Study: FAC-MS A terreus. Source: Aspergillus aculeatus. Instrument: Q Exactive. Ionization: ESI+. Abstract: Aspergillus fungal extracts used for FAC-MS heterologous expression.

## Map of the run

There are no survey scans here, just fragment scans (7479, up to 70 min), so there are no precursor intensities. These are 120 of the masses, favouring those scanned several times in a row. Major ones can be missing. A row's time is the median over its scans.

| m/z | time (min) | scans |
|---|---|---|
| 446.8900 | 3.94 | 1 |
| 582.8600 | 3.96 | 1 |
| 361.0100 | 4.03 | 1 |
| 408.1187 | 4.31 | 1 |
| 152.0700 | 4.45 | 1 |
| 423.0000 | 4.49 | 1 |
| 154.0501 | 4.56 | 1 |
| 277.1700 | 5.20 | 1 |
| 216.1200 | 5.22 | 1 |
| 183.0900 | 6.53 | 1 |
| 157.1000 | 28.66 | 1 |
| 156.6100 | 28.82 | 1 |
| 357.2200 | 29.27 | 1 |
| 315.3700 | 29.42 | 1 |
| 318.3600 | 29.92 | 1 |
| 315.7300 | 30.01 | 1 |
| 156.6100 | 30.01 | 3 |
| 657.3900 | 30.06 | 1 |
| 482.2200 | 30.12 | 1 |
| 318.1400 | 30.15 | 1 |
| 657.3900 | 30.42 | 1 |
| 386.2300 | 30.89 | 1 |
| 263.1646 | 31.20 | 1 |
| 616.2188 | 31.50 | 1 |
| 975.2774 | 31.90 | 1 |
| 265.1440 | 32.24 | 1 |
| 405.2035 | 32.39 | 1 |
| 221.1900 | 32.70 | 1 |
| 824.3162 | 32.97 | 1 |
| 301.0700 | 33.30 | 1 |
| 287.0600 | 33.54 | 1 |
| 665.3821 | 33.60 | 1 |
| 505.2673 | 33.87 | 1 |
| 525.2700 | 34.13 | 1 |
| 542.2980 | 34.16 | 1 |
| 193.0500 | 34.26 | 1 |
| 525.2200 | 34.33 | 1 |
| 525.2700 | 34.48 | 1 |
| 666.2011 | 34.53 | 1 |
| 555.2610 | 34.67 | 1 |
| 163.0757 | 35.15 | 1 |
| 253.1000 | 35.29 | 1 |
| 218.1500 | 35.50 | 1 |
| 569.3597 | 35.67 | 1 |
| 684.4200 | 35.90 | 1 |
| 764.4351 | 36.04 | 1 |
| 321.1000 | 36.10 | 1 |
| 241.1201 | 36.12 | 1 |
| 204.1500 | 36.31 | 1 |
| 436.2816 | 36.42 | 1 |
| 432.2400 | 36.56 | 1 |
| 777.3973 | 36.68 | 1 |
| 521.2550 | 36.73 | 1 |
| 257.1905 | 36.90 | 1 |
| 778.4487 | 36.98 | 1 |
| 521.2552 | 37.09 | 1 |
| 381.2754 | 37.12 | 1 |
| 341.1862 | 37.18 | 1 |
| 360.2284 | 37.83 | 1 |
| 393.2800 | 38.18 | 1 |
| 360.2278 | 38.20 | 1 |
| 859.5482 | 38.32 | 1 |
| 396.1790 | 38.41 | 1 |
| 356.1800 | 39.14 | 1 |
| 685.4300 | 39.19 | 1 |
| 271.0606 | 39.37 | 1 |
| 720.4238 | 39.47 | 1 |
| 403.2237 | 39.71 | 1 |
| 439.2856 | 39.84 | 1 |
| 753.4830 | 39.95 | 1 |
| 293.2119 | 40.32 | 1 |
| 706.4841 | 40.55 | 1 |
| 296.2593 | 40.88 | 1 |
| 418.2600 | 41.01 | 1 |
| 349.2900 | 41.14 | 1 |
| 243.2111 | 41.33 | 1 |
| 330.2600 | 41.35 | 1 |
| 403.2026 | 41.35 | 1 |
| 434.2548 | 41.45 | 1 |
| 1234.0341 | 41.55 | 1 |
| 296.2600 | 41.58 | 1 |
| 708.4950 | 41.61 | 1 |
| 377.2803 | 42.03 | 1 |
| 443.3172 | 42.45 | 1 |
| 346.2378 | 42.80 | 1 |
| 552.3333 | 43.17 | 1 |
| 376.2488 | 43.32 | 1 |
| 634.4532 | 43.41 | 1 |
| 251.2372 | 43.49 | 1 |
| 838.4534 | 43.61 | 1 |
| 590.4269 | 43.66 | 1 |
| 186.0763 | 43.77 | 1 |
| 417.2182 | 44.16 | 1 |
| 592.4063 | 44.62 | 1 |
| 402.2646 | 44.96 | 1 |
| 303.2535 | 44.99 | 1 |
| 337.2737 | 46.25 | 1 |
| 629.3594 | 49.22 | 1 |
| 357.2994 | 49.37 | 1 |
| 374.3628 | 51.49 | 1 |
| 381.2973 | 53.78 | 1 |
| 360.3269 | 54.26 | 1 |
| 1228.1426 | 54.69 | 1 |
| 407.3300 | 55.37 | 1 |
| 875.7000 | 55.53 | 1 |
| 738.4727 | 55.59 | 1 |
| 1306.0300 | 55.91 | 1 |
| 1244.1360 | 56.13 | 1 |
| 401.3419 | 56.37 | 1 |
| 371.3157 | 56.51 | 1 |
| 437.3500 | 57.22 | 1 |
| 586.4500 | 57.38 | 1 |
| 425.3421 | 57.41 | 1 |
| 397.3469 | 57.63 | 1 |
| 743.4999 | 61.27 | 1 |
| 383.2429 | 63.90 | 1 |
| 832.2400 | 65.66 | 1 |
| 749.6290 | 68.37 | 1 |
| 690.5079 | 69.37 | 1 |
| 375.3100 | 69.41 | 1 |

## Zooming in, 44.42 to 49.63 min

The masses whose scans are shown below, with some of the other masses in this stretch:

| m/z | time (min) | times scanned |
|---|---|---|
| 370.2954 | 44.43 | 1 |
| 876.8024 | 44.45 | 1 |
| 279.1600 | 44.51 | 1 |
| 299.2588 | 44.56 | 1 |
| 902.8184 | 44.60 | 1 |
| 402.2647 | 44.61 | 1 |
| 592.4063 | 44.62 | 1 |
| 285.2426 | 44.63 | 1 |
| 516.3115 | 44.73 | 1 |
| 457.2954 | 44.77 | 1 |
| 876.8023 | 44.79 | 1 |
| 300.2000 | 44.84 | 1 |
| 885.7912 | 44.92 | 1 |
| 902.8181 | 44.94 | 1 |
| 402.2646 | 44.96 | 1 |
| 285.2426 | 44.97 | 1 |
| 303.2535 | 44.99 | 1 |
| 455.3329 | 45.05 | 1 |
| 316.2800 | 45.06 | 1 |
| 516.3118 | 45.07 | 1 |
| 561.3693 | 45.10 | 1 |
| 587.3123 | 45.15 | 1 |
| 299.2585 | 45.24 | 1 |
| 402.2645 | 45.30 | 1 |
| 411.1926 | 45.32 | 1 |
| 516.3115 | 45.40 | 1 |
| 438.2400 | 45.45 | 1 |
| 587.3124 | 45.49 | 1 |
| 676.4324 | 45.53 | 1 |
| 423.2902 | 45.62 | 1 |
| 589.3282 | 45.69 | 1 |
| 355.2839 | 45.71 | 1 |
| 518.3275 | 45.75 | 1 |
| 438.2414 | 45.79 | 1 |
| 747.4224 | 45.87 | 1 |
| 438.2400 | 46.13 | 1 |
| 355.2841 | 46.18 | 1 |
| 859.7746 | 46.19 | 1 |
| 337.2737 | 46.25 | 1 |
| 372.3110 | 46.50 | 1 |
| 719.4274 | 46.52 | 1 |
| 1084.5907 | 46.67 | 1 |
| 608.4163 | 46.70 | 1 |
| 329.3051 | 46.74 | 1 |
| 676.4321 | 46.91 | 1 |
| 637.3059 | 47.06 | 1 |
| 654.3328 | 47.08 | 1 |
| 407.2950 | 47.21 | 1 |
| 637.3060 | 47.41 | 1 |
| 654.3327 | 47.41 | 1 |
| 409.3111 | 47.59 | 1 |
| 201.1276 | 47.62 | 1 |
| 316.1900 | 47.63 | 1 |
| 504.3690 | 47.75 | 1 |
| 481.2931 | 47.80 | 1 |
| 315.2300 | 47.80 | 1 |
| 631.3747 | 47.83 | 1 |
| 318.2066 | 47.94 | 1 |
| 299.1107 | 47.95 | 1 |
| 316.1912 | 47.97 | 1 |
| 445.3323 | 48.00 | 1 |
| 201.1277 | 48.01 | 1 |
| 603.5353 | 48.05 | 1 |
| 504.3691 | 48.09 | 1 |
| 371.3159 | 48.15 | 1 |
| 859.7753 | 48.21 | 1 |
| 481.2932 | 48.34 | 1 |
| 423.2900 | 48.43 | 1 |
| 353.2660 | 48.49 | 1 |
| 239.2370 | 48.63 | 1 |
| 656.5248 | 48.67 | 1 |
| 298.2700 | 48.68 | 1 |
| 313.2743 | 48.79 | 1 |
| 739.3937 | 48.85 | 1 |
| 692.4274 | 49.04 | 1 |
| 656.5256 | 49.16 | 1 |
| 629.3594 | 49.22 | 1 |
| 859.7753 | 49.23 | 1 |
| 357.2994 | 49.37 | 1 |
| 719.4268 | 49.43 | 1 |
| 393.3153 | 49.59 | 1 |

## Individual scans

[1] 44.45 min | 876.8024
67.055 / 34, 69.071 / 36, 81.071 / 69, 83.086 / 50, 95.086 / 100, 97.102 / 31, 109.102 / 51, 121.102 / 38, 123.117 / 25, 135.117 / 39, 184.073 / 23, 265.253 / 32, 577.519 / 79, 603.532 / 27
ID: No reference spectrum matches. No formula scored well. Small ions: 121.102 C9H13+, 109.102 C8H13+, 95.086 C7H11+, 83.086 C6H11+, 81.071 C6H9+.

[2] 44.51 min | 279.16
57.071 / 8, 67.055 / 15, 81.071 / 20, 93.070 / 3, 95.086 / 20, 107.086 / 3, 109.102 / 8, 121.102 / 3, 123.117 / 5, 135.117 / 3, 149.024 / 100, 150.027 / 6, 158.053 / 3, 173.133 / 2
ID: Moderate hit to Dibutyl phthalate, O(CCCC)C(=O)c1ccccc1C(=O)OCCCC; C16H22O4 as [M+H]+. The formula is firmer than the structure. Belongs to Benzene and substituted derivatives.

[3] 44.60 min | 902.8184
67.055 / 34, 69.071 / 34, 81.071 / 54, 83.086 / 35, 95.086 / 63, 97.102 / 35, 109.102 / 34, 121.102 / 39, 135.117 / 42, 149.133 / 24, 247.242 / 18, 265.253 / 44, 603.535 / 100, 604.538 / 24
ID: Fragment formulas: 603.535 C39H71O4+, 265.253 C18H33O+, 95.086 C7H11+, 81.071 C6H9+. triacylglycerol; TG 54:3; C57H104O6; [M+NH4]+. Sum composition; the individual chains are not resolved.

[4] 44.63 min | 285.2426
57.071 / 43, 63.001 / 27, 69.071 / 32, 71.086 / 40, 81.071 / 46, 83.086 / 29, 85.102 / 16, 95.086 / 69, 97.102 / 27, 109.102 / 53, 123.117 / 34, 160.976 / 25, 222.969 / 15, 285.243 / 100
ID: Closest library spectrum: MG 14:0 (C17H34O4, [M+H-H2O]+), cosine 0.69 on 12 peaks; too weak to name it. No formula scored well. Small ions: 109.102 C8H13+, 95.086 C7H11+, 81.071 C6H9+, 71.086 C5H11+, 57.071 C4H9+.

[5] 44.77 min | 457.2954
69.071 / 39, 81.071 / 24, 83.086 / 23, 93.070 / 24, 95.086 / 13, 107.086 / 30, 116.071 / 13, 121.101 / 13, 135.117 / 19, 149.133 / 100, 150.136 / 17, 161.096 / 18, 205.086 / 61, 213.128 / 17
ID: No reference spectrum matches. No formula scored well. Small ions: 107.086 C8H11+, 93.070 C7H9+, 83.086 C6H11+, 81.071 C6H9+, 69.071 C5H9+.

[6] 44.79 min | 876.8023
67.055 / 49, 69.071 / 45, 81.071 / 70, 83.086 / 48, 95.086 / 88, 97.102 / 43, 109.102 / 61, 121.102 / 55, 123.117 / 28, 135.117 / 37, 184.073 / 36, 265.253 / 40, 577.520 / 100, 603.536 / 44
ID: Fragment formulas: 577.520 C37H69O4+, 95.086 C7H11+. Lipid: TG 52:2 (C55H102O6, [M+NH4]+). Only the total of carbons and double bonds is known.

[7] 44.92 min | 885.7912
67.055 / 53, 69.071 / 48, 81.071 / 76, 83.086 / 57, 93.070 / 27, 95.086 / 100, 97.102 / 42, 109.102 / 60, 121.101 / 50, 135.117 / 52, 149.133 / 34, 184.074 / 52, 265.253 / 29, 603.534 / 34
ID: Fragment formulas: 109.102 C8H13+, 95.086 C7H11+, 81.071 C6H9+. C57H104O6, [M+H]+: TG 54:3 or an isomer (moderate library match). Class: triacylglycerol.

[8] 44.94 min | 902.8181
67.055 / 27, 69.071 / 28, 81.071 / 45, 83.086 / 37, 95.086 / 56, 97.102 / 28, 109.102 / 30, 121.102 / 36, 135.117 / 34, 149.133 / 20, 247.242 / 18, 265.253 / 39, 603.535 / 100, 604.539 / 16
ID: Fragments: 603.535 C39H71O4+, 95.086 C7H11+, 81.071 C6H9+. Lipid: TG 54:3 (C57H104O6, [M+NH4]+). Only the total of carbons and double bonds is known.

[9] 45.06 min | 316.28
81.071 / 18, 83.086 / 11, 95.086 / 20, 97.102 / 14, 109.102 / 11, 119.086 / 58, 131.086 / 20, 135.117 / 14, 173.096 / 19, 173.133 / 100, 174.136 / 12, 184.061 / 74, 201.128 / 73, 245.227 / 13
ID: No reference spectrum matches. No formula scored well. Small ions: 109.102 C8H13+, 97.102 C7H13+, 95.086 C7H11+, 83.086 C6H11+, 81.071 C6H9+.

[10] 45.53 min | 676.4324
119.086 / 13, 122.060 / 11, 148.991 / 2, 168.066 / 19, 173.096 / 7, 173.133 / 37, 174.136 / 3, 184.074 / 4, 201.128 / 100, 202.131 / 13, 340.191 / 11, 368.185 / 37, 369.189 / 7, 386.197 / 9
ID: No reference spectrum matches. No formula scored well. Small ions: 122.060 C7H8NO+, 119.086 C9H11+.

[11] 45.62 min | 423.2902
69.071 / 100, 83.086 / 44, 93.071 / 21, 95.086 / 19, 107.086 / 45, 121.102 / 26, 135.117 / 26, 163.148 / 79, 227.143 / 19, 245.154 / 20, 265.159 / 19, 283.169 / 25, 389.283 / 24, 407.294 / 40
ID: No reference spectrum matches. No formula scored well. Small ions: 163.148 C12H19+, 121.102 C9H13+, 107.086 C8H11+, 83.086 C6H11+, 69.071 C5H9+.

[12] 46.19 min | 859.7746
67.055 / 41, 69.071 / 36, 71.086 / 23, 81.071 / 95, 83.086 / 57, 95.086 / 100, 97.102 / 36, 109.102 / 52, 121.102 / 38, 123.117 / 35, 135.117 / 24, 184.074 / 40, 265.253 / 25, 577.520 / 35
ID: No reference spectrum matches. No formula scored well. Small ions: 109.102 C8H13+, 95.086 C7H11+, 83.086 C6H11+, 81.071 C6H9+, 67.055 C5H7+.

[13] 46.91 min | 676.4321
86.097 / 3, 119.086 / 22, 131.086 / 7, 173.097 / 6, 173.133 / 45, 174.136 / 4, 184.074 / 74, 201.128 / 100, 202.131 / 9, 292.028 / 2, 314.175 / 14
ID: ether phosphatidylcholine; PC O-30:8; C38H62NO7P; [M+H]+.

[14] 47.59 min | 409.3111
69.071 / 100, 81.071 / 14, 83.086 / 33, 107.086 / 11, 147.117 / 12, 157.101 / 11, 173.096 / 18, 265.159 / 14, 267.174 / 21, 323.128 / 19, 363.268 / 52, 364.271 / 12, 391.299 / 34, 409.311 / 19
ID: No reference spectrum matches. No formula scored well. Small ions: 147.117 C11H15+, 107.086 C8H11+, 83.086 C6H11+, 81.071 C6H9+, 69.071 C5H9+.

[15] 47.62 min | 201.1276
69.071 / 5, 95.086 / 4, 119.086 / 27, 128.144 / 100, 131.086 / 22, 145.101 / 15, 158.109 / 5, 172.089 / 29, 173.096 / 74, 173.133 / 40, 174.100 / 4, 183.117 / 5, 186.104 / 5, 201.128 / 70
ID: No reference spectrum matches. No formula scored well. Small ions: 145.101 C11H13+, 131.086 C10H11+, 128.144 C8H18N+, 119.086 C9H11+, 69.071 C5H9+.

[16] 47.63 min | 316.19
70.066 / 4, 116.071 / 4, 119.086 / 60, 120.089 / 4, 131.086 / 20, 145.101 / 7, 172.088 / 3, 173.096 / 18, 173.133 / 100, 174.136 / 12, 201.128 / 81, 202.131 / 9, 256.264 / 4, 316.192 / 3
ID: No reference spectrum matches. No formula scored well. Small ions: 145.101 C11H13+, 131.086 C10H11+, 119.086 C9H11+.

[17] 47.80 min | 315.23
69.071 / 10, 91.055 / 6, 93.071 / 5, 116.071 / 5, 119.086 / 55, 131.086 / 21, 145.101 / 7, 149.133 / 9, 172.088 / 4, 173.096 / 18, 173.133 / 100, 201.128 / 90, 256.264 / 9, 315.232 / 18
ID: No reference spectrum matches. No formula scored well. Small ions: 145.101 C11H13+, 119.086 C9H11+, 116.071 C5H10NO2+, 91.055 C7H7+, 69.071 C5H9+.

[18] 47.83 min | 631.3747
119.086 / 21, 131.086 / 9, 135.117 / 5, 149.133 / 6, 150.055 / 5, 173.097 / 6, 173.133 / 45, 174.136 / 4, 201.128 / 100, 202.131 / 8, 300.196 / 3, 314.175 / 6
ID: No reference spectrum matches. No formula scored well. Small ions: 131.086 C10H11+, 119.086 C9H11+.

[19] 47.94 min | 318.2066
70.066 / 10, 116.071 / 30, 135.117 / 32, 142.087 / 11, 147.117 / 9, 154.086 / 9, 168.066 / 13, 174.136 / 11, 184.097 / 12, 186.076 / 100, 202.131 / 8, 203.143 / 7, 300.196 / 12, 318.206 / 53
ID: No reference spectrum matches. No formula scored well. Small ions: 147.117 C11H15+, 116.071 C5H10NO2+, 70.066 C4H8N+.

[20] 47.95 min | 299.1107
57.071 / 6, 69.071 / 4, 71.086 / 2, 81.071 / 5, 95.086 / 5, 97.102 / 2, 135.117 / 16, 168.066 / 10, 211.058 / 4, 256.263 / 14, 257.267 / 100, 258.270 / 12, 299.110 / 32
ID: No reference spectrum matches. No formula scored well. Small ions: 57.071 C4H9+.

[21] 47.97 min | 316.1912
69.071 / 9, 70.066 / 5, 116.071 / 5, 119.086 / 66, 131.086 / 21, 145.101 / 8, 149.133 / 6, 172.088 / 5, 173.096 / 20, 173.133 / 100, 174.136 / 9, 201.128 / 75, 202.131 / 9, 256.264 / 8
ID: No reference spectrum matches. No formula scored well. Small ions: 145.101 C11H13+, 131.086 C10H11+, 119.086 C9H11+, 116.071 C5H10NO2+, 69.071 C5H9+.

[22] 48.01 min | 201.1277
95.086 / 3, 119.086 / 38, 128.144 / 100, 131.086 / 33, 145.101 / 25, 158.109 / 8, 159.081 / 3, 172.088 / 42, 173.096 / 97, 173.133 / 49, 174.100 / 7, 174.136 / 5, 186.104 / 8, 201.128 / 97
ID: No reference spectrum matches. No formula scored well. Small ions: 145.101 C11H13+, 131.086 C10H11+, 128.144 C8H18N+, 119.086 C9H11+.

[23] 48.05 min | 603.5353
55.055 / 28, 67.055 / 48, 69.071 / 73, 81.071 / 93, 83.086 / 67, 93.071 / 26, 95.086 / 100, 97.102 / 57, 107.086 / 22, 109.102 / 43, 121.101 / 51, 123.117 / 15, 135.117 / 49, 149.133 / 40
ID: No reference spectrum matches. No formula scored well. Small ions: 97.102 C7H13+, 95.086 C7H11+, 83.086 C6H11+, 81.071 C6H9+, 69.071 C5H9+.

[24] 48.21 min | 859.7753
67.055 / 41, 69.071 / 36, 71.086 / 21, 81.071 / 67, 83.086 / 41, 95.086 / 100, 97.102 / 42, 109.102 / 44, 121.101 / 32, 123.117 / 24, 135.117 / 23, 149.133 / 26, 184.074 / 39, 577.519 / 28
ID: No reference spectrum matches. No formula scored well. Small ions: 109.102 C8H13+, 97.102 C7H13+, 95.086 C7H11+, 81.071 C6H9+, 67.055 C5H7+.

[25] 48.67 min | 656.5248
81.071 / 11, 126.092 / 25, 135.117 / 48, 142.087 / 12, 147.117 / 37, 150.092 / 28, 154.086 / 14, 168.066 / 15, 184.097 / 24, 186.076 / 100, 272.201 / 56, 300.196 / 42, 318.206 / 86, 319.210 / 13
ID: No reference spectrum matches. No formula scored well. Small ions: 147.117 C11H15+, 126.092 C7H12NO+, 81.071 C6H9+.

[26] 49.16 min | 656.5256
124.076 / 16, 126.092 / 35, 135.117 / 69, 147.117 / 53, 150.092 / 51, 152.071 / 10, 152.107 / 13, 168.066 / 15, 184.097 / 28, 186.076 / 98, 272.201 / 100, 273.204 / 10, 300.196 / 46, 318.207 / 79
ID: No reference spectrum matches. No formula scored well. Small ions: 147.117 C11H15+, 126.092 C7H12NO+, 124.076 C7H10NO+.

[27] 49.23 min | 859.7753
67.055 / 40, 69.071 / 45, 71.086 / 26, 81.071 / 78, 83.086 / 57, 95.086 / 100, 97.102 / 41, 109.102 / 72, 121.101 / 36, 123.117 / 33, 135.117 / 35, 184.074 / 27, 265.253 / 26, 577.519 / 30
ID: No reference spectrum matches. No formula scored well. Small ions: 109.102 C8H13+, 95.086 C7H11+, 83.086 C6H11+, 81.071 C6H9+, 69.071 C5H9+.

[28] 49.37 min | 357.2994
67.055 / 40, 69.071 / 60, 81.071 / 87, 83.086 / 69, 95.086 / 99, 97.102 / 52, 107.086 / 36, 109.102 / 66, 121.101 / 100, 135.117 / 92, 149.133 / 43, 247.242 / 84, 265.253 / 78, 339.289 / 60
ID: MG 18:1, C21H40O4, [M+H]+ (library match). The chain is known only by its carbons and double bonds. Belongs to monoacylglycerol.

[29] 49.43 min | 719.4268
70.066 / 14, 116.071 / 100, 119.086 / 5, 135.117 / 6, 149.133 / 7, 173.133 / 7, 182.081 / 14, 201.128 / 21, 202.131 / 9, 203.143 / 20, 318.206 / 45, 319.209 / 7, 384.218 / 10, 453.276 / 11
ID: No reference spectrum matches. No formula scored well. Small ions: 119.086 C9H11+, 116.071 C5H10NO2+, 70.066 C4H8N+.

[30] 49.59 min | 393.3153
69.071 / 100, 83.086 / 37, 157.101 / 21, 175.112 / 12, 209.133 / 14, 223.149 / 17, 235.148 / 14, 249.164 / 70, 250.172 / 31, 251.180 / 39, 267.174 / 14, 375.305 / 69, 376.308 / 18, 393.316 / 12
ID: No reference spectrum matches. No formula scored well. Small ions: 157.101 C12H13+, 83.086 C6H11+, 69.071 C5H9+.

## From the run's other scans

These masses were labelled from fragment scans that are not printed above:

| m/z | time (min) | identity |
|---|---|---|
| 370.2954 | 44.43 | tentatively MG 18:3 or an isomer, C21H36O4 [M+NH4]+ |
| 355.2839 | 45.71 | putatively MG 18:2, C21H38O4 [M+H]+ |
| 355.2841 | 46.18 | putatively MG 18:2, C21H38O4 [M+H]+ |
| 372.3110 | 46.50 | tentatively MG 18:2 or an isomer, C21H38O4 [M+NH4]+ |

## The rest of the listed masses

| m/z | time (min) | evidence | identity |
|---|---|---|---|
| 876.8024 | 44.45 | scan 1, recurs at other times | unknown (perhaps background, or a peak's tail) |
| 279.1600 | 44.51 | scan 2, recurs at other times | tentatively Dibutyl phthalate or an isomer, C16H22O4 [M+H]+, usually a lab contaminant (perhaps background, or a peak's tail) |
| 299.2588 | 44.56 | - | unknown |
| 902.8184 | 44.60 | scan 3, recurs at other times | TG 54:3, C57H104O6 [M+NH4]+ (perhaps background, or a peak's tail) |
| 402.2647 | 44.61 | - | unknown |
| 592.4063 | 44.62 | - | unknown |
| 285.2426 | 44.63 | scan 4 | unknown |
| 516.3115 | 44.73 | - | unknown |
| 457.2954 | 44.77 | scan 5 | unknown |
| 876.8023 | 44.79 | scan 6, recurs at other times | TG 52:2, C55H102O6 [M+NH4]+ (perhaps background, or a peak's tail) |
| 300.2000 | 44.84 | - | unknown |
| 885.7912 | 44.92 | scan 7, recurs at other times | tentatively TG 54:3 or an isomer, C57H104O6 [M+H]+ (perhaps background, or a peak's tail) |
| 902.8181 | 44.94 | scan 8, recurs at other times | TG 54:3, C57H104O6 [M+NH4]+ (perhaps background, or a peak's tail) |
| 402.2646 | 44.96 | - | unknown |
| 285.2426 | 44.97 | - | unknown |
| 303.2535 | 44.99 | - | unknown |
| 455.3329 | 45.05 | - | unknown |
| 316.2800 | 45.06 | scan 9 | unknown |
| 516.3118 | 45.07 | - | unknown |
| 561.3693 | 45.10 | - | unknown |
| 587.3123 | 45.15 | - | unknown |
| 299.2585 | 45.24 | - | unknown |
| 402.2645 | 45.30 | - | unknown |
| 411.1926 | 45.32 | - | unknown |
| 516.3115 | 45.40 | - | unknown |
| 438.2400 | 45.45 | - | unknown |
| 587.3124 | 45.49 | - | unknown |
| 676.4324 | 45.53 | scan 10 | unknown |
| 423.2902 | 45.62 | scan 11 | unknown |
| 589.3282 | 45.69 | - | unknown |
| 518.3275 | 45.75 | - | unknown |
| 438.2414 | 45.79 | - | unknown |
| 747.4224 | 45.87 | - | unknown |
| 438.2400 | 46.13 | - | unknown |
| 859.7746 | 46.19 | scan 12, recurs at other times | unknown (perhaps background, or a peak's tail) |
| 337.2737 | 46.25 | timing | probably [M+H-H2O]+ of the molecule that gives 355.2841 (putatively MG 18:2) |
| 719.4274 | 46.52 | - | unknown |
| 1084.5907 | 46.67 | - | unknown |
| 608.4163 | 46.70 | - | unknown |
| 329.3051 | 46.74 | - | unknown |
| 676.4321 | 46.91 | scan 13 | PC O-30:8, C38H62NO7P [M+H]+ |
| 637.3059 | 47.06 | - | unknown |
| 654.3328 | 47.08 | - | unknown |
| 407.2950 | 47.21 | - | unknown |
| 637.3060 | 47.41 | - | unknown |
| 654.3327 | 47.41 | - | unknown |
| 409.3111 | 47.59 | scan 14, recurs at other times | unknown (perhaps background, or a peak's tail) |
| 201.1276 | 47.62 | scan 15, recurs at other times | unknown (perhaps background, or a peak's tail) |
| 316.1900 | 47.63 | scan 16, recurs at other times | unknown (perhaps background, or a peak's tail) |
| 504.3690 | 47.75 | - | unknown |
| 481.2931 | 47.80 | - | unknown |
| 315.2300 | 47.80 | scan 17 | unknown |
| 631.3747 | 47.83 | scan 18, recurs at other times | unknown (perhaps background, or a peak's tail) |
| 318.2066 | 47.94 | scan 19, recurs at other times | unknown (perhaps background, or a peak's tail) |
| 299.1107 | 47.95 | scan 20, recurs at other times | unknown (perhaps background, or a peak's tail) |
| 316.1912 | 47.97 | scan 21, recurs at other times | unknown (perhaps background, or a peak's tail) |
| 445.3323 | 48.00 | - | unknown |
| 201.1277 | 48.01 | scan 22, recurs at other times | unknown (perhaps background, or a peak's tail) |
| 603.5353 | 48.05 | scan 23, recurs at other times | unknown (perhaps background, or a peak's tail) |
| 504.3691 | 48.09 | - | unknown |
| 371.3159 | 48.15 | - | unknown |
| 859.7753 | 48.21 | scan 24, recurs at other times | unknown (perhaps background, or a peak's tail) |
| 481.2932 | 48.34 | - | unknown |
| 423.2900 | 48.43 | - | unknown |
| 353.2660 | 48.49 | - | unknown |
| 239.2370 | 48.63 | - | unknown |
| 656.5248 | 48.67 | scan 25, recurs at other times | unknown (perhaps background, or a peak's tail) |
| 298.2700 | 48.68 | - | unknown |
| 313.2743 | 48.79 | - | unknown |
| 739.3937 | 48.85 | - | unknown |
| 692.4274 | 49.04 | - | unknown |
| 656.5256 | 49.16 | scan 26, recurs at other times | unknown (perhaps background, or a peak's tail) |
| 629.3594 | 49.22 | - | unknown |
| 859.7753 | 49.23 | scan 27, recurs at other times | unknown (perhaps background, or a peak's tail) |
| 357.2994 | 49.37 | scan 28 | putatively MG 18:1, C21H40O4 [M+H]+ |
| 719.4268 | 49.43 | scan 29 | unknown |
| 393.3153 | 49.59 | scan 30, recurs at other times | unknown (perhaps background, or a peak's tail) |

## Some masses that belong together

- At 46.18 min, 2 masses probably come from one molecule, putatively MG 18:2 (C21H38O4): 355.2841 [M+H]+ and 337.2737 [M+H-H2O]+.